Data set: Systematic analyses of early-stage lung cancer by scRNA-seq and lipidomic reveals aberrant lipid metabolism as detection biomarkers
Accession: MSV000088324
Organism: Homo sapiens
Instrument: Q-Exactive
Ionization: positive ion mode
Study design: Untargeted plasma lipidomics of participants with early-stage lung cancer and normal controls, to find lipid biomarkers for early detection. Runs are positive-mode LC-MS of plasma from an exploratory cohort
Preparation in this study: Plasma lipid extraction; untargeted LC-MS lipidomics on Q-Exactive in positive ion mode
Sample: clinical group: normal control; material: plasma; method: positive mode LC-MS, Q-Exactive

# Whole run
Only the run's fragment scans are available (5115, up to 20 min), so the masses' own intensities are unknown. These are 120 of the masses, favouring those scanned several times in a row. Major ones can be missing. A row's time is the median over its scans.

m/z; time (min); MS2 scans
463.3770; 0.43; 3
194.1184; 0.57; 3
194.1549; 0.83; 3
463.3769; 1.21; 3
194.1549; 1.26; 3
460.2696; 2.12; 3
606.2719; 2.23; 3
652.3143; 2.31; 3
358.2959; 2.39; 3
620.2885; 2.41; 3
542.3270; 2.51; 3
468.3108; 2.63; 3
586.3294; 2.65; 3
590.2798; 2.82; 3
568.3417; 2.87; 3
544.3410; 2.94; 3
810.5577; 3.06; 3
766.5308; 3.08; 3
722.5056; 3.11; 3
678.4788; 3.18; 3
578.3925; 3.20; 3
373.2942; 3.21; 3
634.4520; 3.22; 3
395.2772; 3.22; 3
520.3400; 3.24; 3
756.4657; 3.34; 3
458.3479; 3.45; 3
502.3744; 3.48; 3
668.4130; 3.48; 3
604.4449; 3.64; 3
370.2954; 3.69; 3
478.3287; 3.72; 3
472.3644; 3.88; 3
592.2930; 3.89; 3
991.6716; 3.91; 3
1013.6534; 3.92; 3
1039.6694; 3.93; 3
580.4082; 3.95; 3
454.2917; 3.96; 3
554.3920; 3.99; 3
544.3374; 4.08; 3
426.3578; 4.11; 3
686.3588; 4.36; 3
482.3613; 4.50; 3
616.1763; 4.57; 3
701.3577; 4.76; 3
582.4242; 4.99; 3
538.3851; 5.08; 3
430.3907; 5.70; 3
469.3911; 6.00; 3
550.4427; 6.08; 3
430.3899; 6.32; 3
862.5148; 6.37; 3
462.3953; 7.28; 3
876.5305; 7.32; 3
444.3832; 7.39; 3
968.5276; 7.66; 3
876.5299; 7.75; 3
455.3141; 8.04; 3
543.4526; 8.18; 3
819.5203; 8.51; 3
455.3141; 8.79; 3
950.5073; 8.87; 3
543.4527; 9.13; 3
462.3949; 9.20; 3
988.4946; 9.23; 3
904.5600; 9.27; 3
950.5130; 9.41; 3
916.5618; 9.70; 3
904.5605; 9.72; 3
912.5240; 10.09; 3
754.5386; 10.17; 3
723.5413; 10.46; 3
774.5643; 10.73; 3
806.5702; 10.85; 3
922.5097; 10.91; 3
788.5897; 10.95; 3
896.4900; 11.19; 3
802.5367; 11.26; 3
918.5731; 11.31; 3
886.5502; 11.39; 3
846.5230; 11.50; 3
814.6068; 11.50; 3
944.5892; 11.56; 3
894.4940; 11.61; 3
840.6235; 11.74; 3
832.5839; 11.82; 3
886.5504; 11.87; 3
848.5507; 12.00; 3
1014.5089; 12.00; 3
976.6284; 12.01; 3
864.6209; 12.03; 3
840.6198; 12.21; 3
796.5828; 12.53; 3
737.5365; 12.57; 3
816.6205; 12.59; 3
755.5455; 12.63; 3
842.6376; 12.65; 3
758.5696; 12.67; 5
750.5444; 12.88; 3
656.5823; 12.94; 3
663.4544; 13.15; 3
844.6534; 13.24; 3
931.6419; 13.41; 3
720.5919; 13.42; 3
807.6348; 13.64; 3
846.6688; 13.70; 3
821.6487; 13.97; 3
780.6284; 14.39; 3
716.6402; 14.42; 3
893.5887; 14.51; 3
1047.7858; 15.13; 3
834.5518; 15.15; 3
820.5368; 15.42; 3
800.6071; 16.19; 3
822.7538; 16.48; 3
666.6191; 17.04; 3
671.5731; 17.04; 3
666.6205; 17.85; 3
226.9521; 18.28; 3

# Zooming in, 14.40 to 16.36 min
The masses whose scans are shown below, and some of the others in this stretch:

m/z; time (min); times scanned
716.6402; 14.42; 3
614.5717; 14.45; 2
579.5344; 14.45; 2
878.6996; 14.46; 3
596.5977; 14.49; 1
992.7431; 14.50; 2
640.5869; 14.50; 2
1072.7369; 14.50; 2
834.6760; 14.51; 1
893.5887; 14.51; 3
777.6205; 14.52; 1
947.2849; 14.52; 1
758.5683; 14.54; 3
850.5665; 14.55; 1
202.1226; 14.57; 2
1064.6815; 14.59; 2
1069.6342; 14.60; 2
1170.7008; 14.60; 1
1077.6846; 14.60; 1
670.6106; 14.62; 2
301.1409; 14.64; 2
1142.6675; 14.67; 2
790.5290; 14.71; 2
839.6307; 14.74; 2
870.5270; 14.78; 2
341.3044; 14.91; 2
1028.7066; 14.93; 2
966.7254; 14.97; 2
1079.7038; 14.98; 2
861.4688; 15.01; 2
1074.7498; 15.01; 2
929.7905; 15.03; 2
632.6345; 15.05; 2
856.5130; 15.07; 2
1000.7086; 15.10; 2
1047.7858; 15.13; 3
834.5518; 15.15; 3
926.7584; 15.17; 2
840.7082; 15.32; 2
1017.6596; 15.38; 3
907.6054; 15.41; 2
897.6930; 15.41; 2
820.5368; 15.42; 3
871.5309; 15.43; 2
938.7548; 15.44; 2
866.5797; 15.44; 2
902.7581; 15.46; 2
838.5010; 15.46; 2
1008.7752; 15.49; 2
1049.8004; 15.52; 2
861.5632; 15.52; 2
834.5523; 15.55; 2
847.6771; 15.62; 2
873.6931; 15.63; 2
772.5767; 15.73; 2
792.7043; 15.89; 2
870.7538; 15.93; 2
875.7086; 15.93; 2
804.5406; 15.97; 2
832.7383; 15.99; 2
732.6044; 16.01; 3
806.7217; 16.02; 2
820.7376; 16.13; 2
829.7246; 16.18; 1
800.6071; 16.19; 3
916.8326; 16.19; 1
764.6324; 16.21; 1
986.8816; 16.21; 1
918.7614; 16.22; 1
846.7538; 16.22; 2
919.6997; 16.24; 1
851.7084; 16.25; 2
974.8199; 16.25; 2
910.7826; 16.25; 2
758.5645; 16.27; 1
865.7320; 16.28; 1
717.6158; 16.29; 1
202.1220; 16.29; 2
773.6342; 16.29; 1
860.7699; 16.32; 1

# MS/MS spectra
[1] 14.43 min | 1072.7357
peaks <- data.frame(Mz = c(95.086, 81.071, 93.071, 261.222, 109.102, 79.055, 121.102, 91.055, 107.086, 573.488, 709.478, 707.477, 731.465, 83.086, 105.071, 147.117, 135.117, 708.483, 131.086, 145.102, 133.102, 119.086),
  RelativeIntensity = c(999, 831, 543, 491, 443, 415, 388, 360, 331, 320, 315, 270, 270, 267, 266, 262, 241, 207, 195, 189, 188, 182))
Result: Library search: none. Formula: undetermined. By mass alone: 109.102 C8H13+, 95.086 C7H11+, 93.071 C7H9+, 81.071 C6H9+, 79.055 C6H7+.

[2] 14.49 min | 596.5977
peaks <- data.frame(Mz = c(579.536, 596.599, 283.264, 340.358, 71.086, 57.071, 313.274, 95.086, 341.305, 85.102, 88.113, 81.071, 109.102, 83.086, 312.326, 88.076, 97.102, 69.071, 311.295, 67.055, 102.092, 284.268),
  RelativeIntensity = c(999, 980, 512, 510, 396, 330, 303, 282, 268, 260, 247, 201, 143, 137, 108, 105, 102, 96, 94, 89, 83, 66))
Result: Composition C38H78NO3+; not identified further. A better scan would help confirm this. Confidence 0.96.

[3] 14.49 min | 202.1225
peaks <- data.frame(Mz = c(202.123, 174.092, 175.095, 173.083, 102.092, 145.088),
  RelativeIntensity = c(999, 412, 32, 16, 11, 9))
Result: Tentatively 6-ethoxy-2,4-dimethylquinoline, CCOc1ccc2nc(C)cc(C)c2c1 (C13H15NO, [M+H]+). Confidence 0.66.
Structure candidates for C13H15NO [M+H]+, most likely first: 6-ethoxy-2,4-dimethylquinoline, CCOc1ccc2nc(C)cc(C)c2c1: 66% | none of these: 34%

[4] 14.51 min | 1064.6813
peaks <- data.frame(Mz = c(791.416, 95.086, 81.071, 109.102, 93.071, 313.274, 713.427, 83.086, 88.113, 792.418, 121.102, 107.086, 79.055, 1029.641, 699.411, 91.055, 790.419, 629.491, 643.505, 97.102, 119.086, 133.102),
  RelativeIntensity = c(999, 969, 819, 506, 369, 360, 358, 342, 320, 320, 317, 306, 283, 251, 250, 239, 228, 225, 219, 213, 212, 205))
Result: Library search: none. Formula: undetermined. By mass alone: 109.102 C8H13+, 95.086 C7H11+, 93.071 C7H9+, 83.086 C6H11+, 81.071 C6H9+.

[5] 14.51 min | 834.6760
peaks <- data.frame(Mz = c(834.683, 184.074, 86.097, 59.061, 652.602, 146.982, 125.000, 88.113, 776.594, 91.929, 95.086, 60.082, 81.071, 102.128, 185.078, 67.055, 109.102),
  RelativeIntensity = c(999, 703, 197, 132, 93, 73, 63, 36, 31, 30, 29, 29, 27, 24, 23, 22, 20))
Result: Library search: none. Formula: undetermined. By mass alone: 88.113 C5H14N+, 86.097 C5H12N+, 59.061 C2H7N2+.

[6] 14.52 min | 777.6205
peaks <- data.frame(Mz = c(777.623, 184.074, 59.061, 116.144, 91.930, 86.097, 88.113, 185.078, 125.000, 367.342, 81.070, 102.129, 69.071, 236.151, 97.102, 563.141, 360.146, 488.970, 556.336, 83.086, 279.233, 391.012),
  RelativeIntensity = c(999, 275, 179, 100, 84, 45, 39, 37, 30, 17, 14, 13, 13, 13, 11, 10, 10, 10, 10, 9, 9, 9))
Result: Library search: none. Formula: undetermined. By mass alone: 116.144 C7H18N+, 88.113 C5H14N+, 86.097 C5H12N+, 59.061 C2H7N2+.

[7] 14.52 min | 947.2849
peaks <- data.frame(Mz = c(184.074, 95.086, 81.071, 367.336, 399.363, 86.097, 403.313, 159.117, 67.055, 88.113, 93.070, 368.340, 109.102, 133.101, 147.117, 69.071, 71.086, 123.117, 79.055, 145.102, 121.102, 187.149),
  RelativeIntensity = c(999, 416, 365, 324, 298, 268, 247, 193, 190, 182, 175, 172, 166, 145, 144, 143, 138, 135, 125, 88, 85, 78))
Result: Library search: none. Formula: undetermined. By mass alone: 95.086 C7H11+, 88.113 C5H14N+, 86.097 C5H12N+, 81.071 C6H9+, 67.055 C5H7+.

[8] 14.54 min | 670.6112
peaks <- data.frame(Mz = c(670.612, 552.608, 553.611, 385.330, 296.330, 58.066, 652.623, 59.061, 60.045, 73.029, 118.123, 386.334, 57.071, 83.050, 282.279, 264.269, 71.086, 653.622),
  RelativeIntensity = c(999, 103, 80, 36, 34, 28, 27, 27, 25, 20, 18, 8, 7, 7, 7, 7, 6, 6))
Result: Tentatively the lipid Cer 42:2;O2 (C42H81NO3, [M+Na]+). Another ion of the same compound would help confirm this. Confidence 0.57.

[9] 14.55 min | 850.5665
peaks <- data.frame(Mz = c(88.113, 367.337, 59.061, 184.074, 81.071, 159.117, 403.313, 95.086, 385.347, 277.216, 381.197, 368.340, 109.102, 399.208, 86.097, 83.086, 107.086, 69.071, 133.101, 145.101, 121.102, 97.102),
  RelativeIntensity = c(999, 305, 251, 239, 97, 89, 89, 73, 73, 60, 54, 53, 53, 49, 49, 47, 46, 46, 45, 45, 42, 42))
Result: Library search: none. Formula: undetermined. By mass alone: 109.102 C8H13+, 95.086 C7H11+, 88.113 C5H14N+, 81.071 C6H9+, 59.061 C2H7N2+.

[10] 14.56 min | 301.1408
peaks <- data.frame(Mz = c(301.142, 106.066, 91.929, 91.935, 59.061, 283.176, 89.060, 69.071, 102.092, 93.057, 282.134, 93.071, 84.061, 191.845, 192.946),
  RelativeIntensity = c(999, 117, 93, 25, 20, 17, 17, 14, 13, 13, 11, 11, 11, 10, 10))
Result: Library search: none. Formula: undetermined. By mass alone: 106.066 C7H8N+, 93.071 C7H9+, 89.060 C4H9O2+, 69.071 C5H9+, 59.061 C2H7N2+.

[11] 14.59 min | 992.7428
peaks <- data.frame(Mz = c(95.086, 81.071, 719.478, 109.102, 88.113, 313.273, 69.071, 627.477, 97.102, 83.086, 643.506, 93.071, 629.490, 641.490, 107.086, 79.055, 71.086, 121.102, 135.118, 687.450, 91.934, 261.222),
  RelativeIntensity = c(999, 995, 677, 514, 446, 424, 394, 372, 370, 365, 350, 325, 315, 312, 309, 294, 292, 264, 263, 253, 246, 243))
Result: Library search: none. Formula: undetermined. By mass alone: 109.102 C8H13+, 95.086 C7H11+, 88.113 C5H14N+, 81.071 C6H9+, 69.071 C5H9+.

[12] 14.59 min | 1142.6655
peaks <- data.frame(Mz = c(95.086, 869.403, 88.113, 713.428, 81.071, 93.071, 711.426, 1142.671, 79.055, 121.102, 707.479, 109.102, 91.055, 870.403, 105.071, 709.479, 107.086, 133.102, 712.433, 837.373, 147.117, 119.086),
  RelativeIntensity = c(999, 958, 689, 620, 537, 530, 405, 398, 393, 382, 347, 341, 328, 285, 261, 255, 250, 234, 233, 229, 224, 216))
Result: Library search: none. Formula: undetermined. By mass alone: 95.086 C7H11+, 93.071 C7H9+, 88.113 C5H14N+, 81.071 C6H9+, 79.055 C6H7+.

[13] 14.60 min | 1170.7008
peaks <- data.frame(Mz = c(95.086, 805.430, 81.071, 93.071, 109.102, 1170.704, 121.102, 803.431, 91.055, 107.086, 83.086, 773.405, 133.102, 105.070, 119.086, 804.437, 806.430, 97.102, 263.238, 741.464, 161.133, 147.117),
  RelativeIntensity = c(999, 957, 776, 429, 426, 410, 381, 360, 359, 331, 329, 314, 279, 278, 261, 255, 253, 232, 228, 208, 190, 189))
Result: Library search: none. Formula: undetermined. By mass alone: 109.102 C8H13+, 95.086 C7H11+, 93.071 C7H9+, 91.055 C7H7+, 81.071 C6H9+.

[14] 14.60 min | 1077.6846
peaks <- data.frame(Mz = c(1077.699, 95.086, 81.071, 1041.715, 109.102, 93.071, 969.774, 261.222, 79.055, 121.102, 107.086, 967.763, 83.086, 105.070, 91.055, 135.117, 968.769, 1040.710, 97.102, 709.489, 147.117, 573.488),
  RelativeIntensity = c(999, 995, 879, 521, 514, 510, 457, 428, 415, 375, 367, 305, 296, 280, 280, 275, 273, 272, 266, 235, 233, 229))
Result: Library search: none. Formula: undetermined. Mass differences fit HCl to 1041.715. By mass alone: 109.102 C8H13+, 95.086 C7H11+, 93.071 C7H9+, 81.071 C6H9+, 79.055 C6H7+.

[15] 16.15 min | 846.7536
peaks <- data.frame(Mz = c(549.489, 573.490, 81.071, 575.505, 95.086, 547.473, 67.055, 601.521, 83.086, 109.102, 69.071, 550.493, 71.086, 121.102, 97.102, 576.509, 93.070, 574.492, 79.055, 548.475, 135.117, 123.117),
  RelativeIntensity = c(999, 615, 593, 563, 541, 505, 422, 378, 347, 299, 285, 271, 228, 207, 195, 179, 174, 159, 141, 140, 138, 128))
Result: Peaks explained: 575.505 C37H67O4+, 573.490 C37H65O4+, 549.489 C35H65O4+, 547.473 C35H63O4+, 95.086 C7H11+, 81.071 C6H9+. [M+NH4]+ of TG 50:3, C53H96O6 (rule-based lipid annotation).

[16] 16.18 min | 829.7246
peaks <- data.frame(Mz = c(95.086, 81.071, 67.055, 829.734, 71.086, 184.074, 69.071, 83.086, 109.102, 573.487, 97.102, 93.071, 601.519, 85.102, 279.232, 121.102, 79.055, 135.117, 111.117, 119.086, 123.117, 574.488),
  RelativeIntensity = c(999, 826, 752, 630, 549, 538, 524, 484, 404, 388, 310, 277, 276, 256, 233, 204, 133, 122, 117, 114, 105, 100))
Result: Appears at about the same time as scan 15, and the two masses fit one molecule, C53H96O6, as [M+NH4]+ there and [M+H]+ here. The ion is then C53H97O6+.

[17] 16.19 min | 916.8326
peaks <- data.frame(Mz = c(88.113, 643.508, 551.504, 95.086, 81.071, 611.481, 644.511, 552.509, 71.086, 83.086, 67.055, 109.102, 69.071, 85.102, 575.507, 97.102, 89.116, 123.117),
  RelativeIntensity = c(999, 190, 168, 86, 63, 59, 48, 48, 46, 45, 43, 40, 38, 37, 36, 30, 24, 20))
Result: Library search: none. Formula: undetermined. By mass alone: 95.086 C7H11+, 88.113 C5H14N+, 81.071 C6H9+.

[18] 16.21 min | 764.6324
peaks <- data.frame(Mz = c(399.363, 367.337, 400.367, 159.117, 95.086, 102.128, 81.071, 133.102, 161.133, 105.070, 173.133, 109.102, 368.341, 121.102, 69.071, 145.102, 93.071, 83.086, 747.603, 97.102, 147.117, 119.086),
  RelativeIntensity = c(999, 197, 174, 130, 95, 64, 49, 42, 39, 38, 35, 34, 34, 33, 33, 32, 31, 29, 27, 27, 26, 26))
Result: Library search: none. Formula: undetermined. By mass alone: 102.128 C6H16N+, 95.086 C7H11+.

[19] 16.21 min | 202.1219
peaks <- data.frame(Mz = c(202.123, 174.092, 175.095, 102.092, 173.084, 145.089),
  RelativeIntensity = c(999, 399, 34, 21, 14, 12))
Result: Assigned product ions: 174.092 C11H12NO+, 102.092 C5H12NO+. Tentatively 6-ethoxy-2,4-dimethylquinoline, CCOc1ccc2nc(C)cc(C)c2c1 (C13H15NO, [M+H]+). Confidence 0.66.
Structure candidates for C13H15NO [M+H]+, most likely first: 6-ethoxy-2,4-dimethylquinoline, CCOc1ccc2nc(C)cc(C)c2c1: 66% | none of these: 34%

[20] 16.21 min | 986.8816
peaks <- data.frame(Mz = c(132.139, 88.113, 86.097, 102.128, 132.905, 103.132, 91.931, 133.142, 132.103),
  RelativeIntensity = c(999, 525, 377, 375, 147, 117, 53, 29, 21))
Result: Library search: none. Formula: undetermined. By mass alone: 132.139 C7H18NO+, 102.128 C6H16N+, 88.113 C5H14N+, 86.097 C5H12N+.

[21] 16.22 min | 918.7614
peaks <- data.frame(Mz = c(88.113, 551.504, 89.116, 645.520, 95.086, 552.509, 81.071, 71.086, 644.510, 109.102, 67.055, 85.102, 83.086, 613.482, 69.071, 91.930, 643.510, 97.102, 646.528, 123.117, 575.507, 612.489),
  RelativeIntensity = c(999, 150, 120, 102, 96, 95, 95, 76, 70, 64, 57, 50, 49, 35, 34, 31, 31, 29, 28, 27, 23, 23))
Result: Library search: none. Formula: undetermined. By mass alone: 109.102 C8H13+, 95.086 C7H11+, 88.113 C5H14N+, 81.071 C6H9+, 71.086 C5H11+.

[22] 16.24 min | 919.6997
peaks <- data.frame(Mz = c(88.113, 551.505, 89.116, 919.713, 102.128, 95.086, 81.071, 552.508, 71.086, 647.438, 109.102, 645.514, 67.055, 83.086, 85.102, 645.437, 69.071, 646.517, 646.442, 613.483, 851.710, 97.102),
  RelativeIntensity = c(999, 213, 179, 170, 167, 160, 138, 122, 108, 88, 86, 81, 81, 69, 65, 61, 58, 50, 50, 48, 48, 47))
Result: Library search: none. Formula: undetermined. By mass alone: 102.128 C6H16N+, 95.086 C7H11+, 88.113 C5H14N+, 81.071 C6H9+, 71.086 C5H11+.

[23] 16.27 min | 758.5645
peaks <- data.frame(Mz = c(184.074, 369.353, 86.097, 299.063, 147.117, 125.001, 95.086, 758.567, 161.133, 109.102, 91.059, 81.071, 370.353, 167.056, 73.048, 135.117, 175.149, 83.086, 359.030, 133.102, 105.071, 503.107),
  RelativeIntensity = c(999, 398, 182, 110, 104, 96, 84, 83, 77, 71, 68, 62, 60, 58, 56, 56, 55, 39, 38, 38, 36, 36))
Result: Likely the lipid PC 34:2 (C42H80NO8P, [M+H]+). A better scan would help confirm this. Confidence 0.72.

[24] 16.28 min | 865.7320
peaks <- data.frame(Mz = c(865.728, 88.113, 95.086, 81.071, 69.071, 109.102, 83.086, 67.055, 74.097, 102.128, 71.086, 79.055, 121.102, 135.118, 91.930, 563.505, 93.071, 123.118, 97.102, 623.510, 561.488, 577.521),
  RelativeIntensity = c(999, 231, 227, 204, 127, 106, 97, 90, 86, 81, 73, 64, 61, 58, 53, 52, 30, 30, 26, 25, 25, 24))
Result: Fragment formulas: 95.086 C7H11+, 81.071 C6H9+. Composition C54H98NaO6+; not identified further. Confidence 0.97. Class: Glycerolipids.

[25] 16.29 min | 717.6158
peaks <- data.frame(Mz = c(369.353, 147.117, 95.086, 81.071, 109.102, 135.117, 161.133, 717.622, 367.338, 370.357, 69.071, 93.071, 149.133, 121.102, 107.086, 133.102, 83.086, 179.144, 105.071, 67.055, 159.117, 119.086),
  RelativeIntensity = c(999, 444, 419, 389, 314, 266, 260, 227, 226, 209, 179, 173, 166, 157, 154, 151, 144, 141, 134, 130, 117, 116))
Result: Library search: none. Tentative formulas, best first: C49H81O3+, score 0.32. By mass alone: 109.102 C8H13+, 95.086 C7H11+, 93.071 C7H9+, 81.071 C6H9+, 69.071 C5H9+.

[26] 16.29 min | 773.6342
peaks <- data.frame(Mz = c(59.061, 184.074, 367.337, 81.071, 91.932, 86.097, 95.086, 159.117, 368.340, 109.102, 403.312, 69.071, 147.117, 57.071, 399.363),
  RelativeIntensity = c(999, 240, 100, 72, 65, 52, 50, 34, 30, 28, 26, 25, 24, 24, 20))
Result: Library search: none. Formula: undetermined. By mass alone: 95.086 C7H11+, 86.097 C5H12N+, 81.071 C6H9+, 59.061 C2H7N2+.

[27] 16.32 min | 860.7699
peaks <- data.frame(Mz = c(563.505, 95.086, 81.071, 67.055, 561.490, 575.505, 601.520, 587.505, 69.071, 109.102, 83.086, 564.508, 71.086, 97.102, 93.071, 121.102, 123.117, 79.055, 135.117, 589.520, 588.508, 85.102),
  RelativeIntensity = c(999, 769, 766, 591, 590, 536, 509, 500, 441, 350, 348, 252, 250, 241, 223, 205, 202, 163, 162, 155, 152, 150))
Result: Fragments: 563.505 C36H67O4+, 95.086 C7H11+. [M+NH4]+ of TG 51:3, C54H98O6 (rule-based lipid annotation).

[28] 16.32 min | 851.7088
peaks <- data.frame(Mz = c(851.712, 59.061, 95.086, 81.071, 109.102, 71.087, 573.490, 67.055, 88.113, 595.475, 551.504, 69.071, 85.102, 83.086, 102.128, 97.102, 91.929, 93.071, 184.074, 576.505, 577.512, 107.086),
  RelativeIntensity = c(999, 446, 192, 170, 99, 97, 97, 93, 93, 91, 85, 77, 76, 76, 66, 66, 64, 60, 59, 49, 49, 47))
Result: Appears at about the same time as scan 15, and the two masses fit one molecule, C53H96O6, as [M+NH4]+ there and [M+Na]+ here. So this ion is probably C53H96NaO6+.

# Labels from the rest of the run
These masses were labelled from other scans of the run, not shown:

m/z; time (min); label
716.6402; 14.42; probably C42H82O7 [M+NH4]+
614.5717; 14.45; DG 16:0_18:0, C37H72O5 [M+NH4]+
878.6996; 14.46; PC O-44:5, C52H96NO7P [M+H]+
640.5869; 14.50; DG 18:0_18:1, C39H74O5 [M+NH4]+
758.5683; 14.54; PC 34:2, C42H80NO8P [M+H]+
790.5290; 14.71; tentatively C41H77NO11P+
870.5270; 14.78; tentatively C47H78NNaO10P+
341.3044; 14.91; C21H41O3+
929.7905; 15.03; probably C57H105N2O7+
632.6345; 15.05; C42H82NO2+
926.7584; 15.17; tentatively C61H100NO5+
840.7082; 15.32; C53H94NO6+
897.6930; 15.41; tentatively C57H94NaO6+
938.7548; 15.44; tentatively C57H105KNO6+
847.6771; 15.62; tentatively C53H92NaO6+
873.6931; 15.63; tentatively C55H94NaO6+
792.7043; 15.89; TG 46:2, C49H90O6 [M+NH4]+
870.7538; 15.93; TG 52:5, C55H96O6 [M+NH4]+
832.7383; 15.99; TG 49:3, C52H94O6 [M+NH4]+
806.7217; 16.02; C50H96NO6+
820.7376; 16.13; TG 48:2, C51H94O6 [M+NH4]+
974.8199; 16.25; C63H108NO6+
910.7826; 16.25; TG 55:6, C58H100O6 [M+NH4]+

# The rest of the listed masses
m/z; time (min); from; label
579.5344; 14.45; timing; probably [M+H-H2O]+ of the molecule that gives 614.5717 (DG 16:0_18:0)
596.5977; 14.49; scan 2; probably C38H78NO3+
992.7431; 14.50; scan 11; unassigned
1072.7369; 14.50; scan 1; unassigned
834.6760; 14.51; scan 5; unassigned
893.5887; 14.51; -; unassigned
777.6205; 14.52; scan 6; unassigned
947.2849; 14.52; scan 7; unassigned
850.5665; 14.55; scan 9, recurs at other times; unassigned (perhaps background, or a peak's tail)
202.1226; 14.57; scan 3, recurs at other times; tentatively 6-ethoxy-2,4-dimethylquinoline, C13H15NO [M+H]+ (perhaps background, or a peak's tail)
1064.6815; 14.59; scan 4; unassigned
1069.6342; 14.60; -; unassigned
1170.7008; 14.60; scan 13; unassigned
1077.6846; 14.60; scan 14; unassigned
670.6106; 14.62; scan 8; tentatively Cer 42:2;O2, C42H81NO3 [M+Na]+
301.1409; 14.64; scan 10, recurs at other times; unassigned (perhaps background, or a peak's tail)
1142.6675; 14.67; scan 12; unassigned
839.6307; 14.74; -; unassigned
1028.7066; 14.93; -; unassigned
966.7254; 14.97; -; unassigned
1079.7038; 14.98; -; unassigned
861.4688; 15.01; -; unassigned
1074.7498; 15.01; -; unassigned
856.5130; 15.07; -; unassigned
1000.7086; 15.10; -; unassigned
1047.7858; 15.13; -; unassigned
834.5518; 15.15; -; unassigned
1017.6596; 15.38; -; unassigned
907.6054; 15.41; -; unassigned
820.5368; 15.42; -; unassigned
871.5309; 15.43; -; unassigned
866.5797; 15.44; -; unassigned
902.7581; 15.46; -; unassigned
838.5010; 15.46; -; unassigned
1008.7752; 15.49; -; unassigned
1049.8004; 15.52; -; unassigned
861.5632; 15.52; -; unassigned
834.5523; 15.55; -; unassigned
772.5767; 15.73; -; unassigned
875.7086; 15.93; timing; probably [M+Na]+ of the molecule that gives 870.7538 (TG 52:5)
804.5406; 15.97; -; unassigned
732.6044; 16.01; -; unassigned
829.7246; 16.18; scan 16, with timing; probably [M+H]+ of the molecule that gives 846.7538 (TG 50:3)
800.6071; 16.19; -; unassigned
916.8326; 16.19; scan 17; unassigned
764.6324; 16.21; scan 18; unassigned
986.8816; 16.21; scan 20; unassigned
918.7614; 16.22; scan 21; unassigned
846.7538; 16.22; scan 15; TG 50:3, C53H96O6 [M+NH4]+
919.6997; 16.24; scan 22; unassigned
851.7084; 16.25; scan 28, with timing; probably [M+Na]+ of the molecule that gives 846.7538 (TG 50:3)
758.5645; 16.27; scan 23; likely PC 34:2, C42H80NO8P [M+H]+
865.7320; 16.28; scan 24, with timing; probably [M+Na]+ of the molecule that gives 860.7699 (TG 51:3)
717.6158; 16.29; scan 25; unassigned
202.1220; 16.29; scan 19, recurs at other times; tentatively 6-ethoxy-2,4-dimethylquinoline, C13H15NO [M+H]+ (perhaps background, or a peak's tail)
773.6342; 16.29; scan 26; unassigned
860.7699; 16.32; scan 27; TG 51:3, C54H98O6 [M+NH4]+

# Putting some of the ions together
- At 14.45 min, 2 masses probably come from one molecule, DG 16:0_18:0 (C37H72O5): 614.5717 [M+NH4]+ and 579.5344 [M+H-H2O]+.
- At 15.93 min, 2 masses probably come from one molecule, TG 52:5 (C55H96O6): 870.7538 [M+NH4]+ and 875.7086 [M+Na]+.
- At 16.22 min, 3 masses probably come from one molecule, TG 50:3 (C53H96O6): 846.7538 [M+NH4]+, 829.7246 [M+H]+ and 851.7084 [M+Na]+.
- At 16.32 min, 2 masses probably come from one molecule, TG 51:3 (C54H98O6): 860.7699 [M+NH4]+ and 865.7320 [M+Na]+.